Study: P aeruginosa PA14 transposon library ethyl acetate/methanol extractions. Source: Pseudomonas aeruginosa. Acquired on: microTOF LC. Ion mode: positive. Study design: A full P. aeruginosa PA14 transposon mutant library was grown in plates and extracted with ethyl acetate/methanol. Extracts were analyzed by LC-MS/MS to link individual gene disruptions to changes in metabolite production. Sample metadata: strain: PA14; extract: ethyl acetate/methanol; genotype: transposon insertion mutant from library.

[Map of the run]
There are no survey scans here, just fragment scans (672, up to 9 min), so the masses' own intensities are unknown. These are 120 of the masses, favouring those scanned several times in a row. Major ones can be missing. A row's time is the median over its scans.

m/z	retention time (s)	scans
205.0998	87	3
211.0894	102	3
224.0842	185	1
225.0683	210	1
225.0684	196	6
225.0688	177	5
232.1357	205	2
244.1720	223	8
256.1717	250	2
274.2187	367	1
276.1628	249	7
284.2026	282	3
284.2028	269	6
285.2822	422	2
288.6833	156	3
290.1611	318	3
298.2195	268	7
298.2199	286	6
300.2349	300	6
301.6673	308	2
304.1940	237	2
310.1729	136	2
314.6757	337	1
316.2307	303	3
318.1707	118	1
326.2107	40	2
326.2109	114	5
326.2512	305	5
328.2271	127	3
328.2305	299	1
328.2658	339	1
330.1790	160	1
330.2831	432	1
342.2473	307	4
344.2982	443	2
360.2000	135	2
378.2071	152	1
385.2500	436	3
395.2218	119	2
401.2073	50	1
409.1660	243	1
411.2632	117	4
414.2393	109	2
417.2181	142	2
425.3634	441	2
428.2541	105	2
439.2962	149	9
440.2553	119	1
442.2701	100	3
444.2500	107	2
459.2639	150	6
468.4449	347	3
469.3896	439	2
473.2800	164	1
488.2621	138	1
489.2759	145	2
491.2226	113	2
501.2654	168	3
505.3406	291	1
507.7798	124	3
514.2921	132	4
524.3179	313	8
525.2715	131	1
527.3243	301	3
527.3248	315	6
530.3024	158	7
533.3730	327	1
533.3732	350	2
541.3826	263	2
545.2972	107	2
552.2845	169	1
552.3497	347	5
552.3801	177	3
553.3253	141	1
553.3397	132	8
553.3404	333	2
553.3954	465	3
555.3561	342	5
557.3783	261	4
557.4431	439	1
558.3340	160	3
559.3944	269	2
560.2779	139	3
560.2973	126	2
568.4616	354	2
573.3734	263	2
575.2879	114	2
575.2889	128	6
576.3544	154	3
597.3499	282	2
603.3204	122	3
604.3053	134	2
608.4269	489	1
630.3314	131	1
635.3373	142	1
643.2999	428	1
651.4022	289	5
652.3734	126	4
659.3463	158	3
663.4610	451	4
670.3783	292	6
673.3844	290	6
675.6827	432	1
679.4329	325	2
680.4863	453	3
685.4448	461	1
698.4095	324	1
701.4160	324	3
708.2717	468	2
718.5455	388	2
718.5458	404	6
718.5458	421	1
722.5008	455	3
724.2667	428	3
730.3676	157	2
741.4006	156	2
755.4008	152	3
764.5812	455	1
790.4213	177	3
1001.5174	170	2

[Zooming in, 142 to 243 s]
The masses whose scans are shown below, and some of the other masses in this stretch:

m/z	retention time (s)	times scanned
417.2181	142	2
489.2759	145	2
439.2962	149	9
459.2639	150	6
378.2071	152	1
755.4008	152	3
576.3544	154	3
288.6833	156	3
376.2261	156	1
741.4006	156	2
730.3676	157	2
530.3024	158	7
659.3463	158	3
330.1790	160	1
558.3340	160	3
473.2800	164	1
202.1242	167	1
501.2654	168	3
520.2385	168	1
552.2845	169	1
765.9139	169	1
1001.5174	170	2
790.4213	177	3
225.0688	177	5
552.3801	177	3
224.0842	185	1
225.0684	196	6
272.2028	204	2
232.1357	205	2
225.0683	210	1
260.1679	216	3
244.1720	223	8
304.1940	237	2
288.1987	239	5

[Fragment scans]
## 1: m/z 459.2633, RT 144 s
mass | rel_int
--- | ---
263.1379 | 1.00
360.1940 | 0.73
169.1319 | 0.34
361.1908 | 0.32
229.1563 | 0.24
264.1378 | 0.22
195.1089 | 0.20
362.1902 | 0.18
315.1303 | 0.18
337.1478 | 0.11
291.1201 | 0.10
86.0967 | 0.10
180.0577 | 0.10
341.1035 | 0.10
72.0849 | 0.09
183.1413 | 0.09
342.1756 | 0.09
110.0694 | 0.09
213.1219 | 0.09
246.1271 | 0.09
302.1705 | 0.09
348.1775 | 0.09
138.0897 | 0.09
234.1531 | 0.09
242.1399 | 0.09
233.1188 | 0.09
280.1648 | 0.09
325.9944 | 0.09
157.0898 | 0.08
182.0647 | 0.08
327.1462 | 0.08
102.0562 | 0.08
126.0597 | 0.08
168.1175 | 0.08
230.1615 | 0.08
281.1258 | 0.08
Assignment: Best ion formula, uncertain: C24H35N4O5+. A better scan would help confirm this. (p = 0.79).
Candidates for C24H34N4O5 [M+H]+, with the chance of each:
- CC(C)C(N)C(=O)N1CCCC1C(=O)N1CCCC1C(=O)NC(Cc1ccccc1)C(=O)O (in silico): 0.08
- CC(C)C(NC(=O)C1CCCN1)C(=O)N1CCCC1C(=O)NC(Cc1ccccc1)C(=O)O (in silico): 0.03
- CC(C)C(N)C(=O)N1CCCC1C(=O)NC(Cc1ccccc1)C(=O)N1CCCC1C(=O)O (in silico): 0.03
- something else: 0.86
Peak assignments:
- 362.1902 = C22H24N3O2+
- 360.1940 = C19H26N3O4+ (C5H9NO lost)
- 348.1775 = C19H26NO5+
- 337.1478 = C15H21N4O5+
- 315.1303 = C17H19N2O4+
- 302.1705 = C13H24N3O5+
- 291.1201 = C16H19O5+
- 280.1648 = C14H22N3O3+
- 264.1378 = C18H18NO+
- 246.1271 = C18H16N+
- 242.1399 = C12H20NO4+
- 233.1188 = C14H17O3+
- 213.1219 = C10H17N2O3+
- 195.1089 = C5H15N4O4+
- 169.1319 = C9H17N2O+
- 110.0694 = C5H8N3+
- 102.0562 = C4H8NO2+
- 86.0967 = C5H12N+

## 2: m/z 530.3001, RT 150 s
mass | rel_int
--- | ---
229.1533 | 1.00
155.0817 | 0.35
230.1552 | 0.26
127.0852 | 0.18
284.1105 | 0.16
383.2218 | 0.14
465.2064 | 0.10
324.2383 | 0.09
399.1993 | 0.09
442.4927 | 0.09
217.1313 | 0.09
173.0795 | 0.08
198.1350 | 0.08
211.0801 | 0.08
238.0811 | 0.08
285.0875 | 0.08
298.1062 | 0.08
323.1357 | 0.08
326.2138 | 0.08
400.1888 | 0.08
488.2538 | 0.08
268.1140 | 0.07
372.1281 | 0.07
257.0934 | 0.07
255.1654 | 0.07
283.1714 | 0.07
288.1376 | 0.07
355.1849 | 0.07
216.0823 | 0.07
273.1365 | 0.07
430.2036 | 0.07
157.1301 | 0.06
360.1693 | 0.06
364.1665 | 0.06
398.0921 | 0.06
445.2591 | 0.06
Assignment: Tentatively CCC(C)C(NC(=O)C1CCCN1C(=O)CNC(=O)C1CCCN1C(=O)C(N)Cc1ccccc1)C(=O)O or a related isomer (C27H39N5O6, [M+H]+). (p = 0.52). Class: Polypeptides. A better scan would help confirm this.
Candidates for C27H39N5O6 [M+H]+, with the chance of each:
- CCC(C)C(NC(=O)C1CCCN1C(=O)CNC(=O)C1CCCN1C(=O)C(N)Cc1ccccc1)C(=O)O: 0.33
- CC(C)CC(NC(=O)C1CCCN1C(=O)CNC(=O)C1CCCN1C(=O)C(N)Cc1ccccc1)C(=O)O (in silico): 0.07
- CCC(C)C(NC(=O)C1CCCN1C(=O)C(Cc1ccccc1)NC(=O)C1CCCN1C(=O)CN)C(=O)O: 0.03
- something else: 0.57
Peak assignments:
- 488.2538 = C24H34N5O6+ (C3H6 lost)
- 430.2036 = C21H28N5O5+
- 399.1993 = C21H27N4O4+
- 372.1281 = C17H18N5O5+
- 360.1693 = C17H22N5O4+
- 355.1849 = C17H27N2O6+
- 326.2138 = C21H28NO2+
- 284.1105 = C13H18NO6+
- 283.1714 = C19H23O2+
- 268.1140 = C20H14N+
- 255.1654 = C8H23N4O5+
- 238.0811 = C10H12N3O4+
- 229.1533 = C11H21N2O3+
- 216.0823 = C16H10N+
- 198.1350 = C8H16N5O+
- 155.0817 = C7H11N2O2+

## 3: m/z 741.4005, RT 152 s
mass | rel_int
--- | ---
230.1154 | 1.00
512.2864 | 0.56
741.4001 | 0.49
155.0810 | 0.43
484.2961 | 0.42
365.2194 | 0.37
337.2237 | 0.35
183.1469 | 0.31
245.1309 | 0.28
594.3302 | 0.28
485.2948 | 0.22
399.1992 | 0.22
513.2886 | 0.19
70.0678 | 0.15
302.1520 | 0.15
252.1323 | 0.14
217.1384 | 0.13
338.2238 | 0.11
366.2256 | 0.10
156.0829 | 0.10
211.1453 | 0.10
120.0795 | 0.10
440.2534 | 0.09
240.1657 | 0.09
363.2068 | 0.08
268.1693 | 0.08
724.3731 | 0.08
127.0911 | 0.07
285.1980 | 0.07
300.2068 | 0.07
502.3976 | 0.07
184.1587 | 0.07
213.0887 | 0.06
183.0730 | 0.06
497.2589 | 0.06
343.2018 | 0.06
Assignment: Tentatively CCC(C)C(NC(=O)C1CCCN1C(=O)CNC(=O)C1CCCN1C(=O)C(N)Cc1ccccc1)C(=O)N1CCCC1C(=O)NC(CC(N)=O)C(=O)O or a related isomer (C36H52N8O9, [M+H]+). (p = 0.52).
Peak assignments:
- 741.4001 = precursor
- 724.3731 = C36H50N7O9+ (NH3 lost)
- 338.2238 = C21H28N3O+
- 300.2068 = C18H26N3O+
- 268.1693 = C18H22NO+
- 240.1657 = C7H22N5O4+
- 217.1384 = C7H17N6O2+
- 211.1453 = C11H19N2O2+
- 155.0810 = C7H11N2O2+
- 120.0795 = C8H10N+

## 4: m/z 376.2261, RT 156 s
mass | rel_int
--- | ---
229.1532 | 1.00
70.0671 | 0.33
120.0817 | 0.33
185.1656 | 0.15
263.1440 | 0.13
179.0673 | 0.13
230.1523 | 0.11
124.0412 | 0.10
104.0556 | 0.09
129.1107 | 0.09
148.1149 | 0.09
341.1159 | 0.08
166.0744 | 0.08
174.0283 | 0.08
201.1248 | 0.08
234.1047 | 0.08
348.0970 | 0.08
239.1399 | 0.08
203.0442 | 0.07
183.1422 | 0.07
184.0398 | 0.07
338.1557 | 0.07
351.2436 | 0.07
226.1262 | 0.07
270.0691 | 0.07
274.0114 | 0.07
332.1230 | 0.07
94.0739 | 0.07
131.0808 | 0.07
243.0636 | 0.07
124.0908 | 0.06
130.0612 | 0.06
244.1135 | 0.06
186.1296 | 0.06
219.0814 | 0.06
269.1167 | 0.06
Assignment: Best ion formula, uncertain: C20H30N3O4+. A better scan would help confirm this. (p = 0.70).
Candidates for C20H29N3O4 [M+H]+, with the chance of each:
- Phe-Pro-Ile, CCC(C)C(NC(=O)C1CCCN1C(=O)C(N)Cc1ccccc1)C(=O)O: 0.14
- Ile-Pro-Phe, CCC(C)C(N)C(=O)N1CCCC1C(=O)NC(Cc1ccccc1)C(=O)O: 0.04
- something else: 0.82
Peak assignments:
- 269.1167 = C17H17O3+
- 263.1440 = C19H19O+
- 244.1135 = C18H14N+
- 239.1399 = C12H19N2O3+
- 229.1532 = C11H21N2O3+
- 203.0442 = C10H7N2O3+
- 201.1248 = C9H17N2O3+
- 186.1296 = C13H16N+
- 185.1656 = C10H21N2O+
- 184.0398 = C11H6NO2+
- 131.0808 = C5H11N2O2+
- 130.0612 = C4H8N3O2+
- 124.0412 = C6H6NO2+
- 120.0817 = C8H10N+

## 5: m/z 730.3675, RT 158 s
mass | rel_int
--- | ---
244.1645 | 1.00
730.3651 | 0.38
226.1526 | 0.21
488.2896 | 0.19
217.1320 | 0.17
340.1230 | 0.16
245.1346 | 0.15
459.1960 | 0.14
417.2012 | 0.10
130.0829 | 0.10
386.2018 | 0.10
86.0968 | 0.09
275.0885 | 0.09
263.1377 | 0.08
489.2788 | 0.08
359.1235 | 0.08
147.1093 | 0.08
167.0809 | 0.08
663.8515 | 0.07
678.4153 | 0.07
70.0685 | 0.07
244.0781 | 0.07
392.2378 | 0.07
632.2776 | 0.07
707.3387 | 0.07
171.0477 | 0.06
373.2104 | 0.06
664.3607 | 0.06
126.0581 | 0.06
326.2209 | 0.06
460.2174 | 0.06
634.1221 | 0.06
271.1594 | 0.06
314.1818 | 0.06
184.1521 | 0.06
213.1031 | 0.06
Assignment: Ion C35H52N7O8S+, likely [M+H]+ of C35H51N7O8S; structure open. (p = 0.92). Class: Polypeptides. A better scan would help confirm this.
Candidates for C35H51N7O8S [M+H]+, with the chance of each:
- CSCCC(NC(=O)C1CCC(=O)N1)C(=O)N1CCCC1C(=O)NC(Cc1ccccc1)C(=O)N1CCCC1C(=O)NC(CCCCN)C(=O)O (in silico): 0.20
- something else: 0.80
Peak assignments:
- 730.3651 = precursor
- 632.2776 = C30H42N5O8S+ (C5H10N2 lost)
- 244.1645 = C11H22N3O3+
- 171.0477 = C8H11O2S+
- 167.0809 = C8H11N2O2+
- 86.0968 = C5H12N+

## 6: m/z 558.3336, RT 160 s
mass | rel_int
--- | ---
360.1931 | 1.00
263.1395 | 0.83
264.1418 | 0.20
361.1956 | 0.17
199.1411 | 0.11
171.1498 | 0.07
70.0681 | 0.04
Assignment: Likely CC(C)C(N)C(=O)NC(C(=O)N1CCCC1C(=O)N1CCCC1C(=O)NC(Cc1ccccc1)C(=O)O)C(C)C or a close isomer (C29H43N5O6, [M+H]+). (p = 0.78). Class: Polypeptides.
Peak assignments:
- 360.1931 = C19H26N3O4+
- 263.1395 = C14H19N2O3+
- 171.1498 = C9H19N2O+

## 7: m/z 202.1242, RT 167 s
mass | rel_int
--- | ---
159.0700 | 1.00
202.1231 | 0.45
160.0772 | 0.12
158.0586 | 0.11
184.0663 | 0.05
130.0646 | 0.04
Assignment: The ion is C13H16NO+. Much of the strong signal is not assigned to this ion.

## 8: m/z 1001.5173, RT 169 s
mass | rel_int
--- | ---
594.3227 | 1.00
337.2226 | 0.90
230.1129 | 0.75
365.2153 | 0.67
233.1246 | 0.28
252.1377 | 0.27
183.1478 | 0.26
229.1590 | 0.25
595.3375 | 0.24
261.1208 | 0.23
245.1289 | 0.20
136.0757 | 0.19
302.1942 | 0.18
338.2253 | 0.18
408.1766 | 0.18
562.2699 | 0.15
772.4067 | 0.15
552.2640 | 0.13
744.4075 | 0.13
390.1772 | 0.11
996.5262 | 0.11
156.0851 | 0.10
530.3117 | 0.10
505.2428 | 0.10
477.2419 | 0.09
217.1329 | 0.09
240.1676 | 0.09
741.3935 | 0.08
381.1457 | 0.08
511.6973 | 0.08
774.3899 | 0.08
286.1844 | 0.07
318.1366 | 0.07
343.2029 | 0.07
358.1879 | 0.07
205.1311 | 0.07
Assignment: Ion C50H69N10O12+, likely [M+H]+ of C50H68N10O12; structure open. (p = 0.88). Class: Carboxylic acids and derivatives.
Candidates for C50H68N10O12 [M+H]+, with the chance of each:
- CCC(C)C(NC(=O)C1CCCN1C(=O)CNC(=O)C1CCCN1C(=O)C(Cc1ccccc1)NC(=O)C1CCCN1C(=O)C(N)Cc1ccc(O)cc1)C(=O)N1CCCC1C(=O)NC(CC(N)=O)C(=O)O: 0.38
- something else: 0.62
Peak assignments:
- 252.1377 = C17H18NO+
- 229.1590 = C16H21O+
- 217.1329 = C13H17N2O+
- 136.0757 = C8H10NO+

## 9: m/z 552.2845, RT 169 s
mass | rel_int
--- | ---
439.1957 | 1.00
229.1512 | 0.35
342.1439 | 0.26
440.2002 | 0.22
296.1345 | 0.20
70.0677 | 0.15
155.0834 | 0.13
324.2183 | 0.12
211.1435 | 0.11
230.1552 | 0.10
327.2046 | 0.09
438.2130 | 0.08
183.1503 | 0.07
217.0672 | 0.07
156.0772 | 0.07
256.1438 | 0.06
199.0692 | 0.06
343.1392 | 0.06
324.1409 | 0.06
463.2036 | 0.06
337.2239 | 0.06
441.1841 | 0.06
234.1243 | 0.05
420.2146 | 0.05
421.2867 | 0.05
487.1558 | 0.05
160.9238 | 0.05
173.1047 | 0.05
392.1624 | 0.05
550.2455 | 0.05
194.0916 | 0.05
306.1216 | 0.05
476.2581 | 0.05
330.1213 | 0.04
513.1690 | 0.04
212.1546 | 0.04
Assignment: Ion C27H39N5NaO6+, likely [M+Na]+ of C27H39N5O6; structure open. This ion alone may not settle the call. (p = 0.72).
Peak assignments:
- 476.2581 = C25H35N5NaO3+ (C2H4O3 lost)
- 421.2867 = C25H38N2NaO2+
- 229.1512 = C9H22N2NaO3+
- 183.1503 = C10H19N2O+

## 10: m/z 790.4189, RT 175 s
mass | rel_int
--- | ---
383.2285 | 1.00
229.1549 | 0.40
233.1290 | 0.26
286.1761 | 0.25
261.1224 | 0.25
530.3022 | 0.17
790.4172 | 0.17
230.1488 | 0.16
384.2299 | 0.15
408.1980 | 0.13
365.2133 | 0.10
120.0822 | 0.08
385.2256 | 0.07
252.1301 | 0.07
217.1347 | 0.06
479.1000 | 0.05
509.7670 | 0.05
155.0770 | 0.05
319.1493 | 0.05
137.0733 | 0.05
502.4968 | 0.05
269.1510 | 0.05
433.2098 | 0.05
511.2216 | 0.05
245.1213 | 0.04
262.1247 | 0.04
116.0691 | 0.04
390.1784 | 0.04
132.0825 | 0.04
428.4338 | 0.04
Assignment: Tentatively CCC(C)C(NC(=O)C1CCCN1C(=O)CNC(=O)C1CCCN1C(=O)C(Cc1ccccc1)NC(=O)C1CCCN1C(=O)C(N)Cc1ccc(O)cc1)C(=O)O or a related isomer (C41H55N7O9, [M+H]+). (p = 0.65).
Peak assignments:
- 790.4172 = precursor
- 479.1000 = C21H15N6O8+
- 252.1301 = C7H18N5O5+
- 233.1290 = C13H17N2O2+
- 230.1488 = C10H20N3O3+
- 229.1549 = C11H21N2O3+
- 217.1347 = C13H17N2O+
- 132.0825 = C9H10N+
- 120.0822 = C8H10N+

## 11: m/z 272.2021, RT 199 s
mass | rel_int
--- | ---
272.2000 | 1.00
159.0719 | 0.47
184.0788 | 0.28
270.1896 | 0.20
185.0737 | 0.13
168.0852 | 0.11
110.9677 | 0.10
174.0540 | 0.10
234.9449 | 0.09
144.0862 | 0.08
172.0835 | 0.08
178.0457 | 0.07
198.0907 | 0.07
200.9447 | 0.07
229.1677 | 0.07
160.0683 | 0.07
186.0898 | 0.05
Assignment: Best ion formula, uncertain: C18H26NO+. A better scan would help confirm this. Much of the strong signal is not assigned to this ion.

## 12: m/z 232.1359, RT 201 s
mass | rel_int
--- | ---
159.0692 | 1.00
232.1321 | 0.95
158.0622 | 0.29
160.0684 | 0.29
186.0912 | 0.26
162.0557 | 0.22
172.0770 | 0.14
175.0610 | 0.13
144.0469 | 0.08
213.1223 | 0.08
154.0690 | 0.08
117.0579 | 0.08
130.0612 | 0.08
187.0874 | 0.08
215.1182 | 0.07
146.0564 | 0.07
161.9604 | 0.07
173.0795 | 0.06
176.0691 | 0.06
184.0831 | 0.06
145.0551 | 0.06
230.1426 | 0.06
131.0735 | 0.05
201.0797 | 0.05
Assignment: Ion C14H18NO2+, likely [M+H]+ of C14H17NO2; structure open. (p = 0.81). Class: Quinolines and derivatives.
Candidates for C14H17NO2 [M+H]+, with the chance of each:
- 1-hydroxy-2-pentylquinolin-4-one, CCCCCc1cc(=O)c2ccccc2n1O: 0.39
- something else: 0.61
Peak assignments:
- 232.1321 = precursor
- 186.0912 = C12H12NO+ (C2H6O lost)
- 176.0691 = C10H10NO2+ (C4H8 lost)
- 172.0770 = C11H10NO+ (C3H8O lost)
- 162.0557 = C9H8NO2+ (C5H10 lost)

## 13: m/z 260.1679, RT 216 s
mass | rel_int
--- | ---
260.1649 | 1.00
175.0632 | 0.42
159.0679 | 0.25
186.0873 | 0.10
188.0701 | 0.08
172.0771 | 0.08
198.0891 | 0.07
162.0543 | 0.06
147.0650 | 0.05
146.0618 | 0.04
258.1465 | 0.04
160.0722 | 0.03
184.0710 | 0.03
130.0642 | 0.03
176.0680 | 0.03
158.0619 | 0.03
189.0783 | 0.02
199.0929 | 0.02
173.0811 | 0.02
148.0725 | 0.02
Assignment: Likely calcium adduct ion: CaC15H26N+. (p = 0.70)

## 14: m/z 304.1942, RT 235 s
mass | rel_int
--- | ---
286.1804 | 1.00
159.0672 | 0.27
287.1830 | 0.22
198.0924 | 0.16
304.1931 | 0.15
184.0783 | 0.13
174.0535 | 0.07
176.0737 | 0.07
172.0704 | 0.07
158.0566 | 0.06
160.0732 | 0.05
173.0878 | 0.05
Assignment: Best ion formula, uncertain: C18H26NO3+. (p = 0.61).
Peak assignments:
- 304.1931 = precursor
- 286.1804 = C18H24NO2+ (H2O lost)
- 174.0535 = C10H8NO2+

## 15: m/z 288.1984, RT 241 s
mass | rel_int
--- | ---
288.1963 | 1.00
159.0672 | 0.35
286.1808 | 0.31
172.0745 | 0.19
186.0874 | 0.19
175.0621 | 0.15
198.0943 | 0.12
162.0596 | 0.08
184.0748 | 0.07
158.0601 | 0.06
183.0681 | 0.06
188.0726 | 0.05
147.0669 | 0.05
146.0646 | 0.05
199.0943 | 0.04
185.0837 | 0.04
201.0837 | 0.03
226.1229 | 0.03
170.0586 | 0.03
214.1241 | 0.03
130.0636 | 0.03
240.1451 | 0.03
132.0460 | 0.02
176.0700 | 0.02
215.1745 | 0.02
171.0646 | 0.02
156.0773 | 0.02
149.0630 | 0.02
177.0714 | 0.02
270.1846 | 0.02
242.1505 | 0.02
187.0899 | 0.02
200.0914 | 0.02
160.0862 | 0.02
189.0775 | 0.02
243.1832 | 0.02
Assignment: The ion is C18H26NO2+.

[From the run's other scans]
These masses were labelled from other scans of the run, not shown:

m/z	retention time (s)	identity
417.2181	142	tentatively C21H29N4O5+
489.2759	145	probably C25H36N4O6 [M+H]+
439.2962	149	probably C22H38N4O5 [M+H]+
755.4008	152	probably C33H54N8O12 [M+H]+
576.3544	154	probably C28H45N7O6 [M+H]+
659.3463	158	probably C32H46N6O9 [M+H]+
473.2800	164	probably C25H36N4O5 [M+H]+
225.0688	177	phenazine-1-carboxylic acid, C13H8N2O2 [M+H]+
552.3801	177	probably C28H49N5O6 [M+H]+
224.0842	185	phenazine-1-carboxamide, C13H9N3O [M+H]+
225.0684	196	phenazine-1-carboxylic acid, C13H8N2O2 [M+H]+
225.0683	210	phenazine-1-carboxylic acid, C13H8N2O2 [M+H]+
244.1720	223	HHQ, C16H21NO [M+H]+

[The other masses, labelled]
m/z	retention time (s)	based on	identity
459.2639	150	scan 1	tentatively C24H35N4O5+
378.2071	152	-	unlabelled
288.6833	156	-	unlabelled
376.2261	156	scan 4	tentatively C20H30N3O4+
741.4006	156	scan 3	tentatively CCC(C)C(NC(=O)C1CCCN1C(=O)CNC(=O)C1CCCN1C(=O)C(N)Cc1ccccc1)C(=O)N1CCCC1C(=O)NC(CC(N)=O)C(=O)O or an isomer, C36H52N8O9 [M+H]+
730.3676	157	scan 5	probably C35H51N7O8S [M+H]+
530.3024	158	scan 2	tentatively CCC(C)C(NC(=O)C1CCCN1C(=O)CNC(=O)C1CCCN1C(=O)C(N)Cc1ccccc1)C(=O)O or an isomer, C27H39N5O6 [M+H]+
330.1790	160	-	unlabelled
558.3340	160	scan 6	likely CC(C)C(N)C(=O)NC(C(=O)N1CCCC1C(=O)N1CCCC1C(=O)NC(Cc1ccccc1)C(=O)O)C(C)C or an isomer, C29H43N5O6 [M+H]+
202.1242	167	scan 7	probably C13H16NO+ (the spectrum may be mixed)
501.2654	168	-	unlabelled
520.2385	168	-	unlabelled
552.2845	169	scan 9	probably C27H39N5O6 [M+Na]+
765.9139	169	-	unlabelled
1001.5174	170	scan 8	probably C50H68N10O12 [M+H]+
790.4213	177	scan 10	tentatively CCC(C)C(NC(=O)C1CCCN1C(=O)CNC(=O)C1CCCN1C(=O)C(Cc1ccccc1)NC(=O)C1CCCN1C(=O)C(N)Cc1ccc(O)cc1)C(=O)O or an isomer, C41H55N7O9 [M+H]+
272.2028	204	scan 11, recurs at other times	tentatively C18H26NO+ (the spectrum may be mixed) (perhaps background, or a peak's tail)
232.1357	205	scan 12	probably C14H17NO2 [M+H]+
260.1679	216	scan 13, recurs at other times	probably a calcium adduct ion (perhaps background, or a peak's tail)
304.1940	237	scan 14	tentatively C18H26NO3+
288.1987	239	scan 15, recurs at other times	probably C18H26NO2+ (perhaps background, or a peak's tail)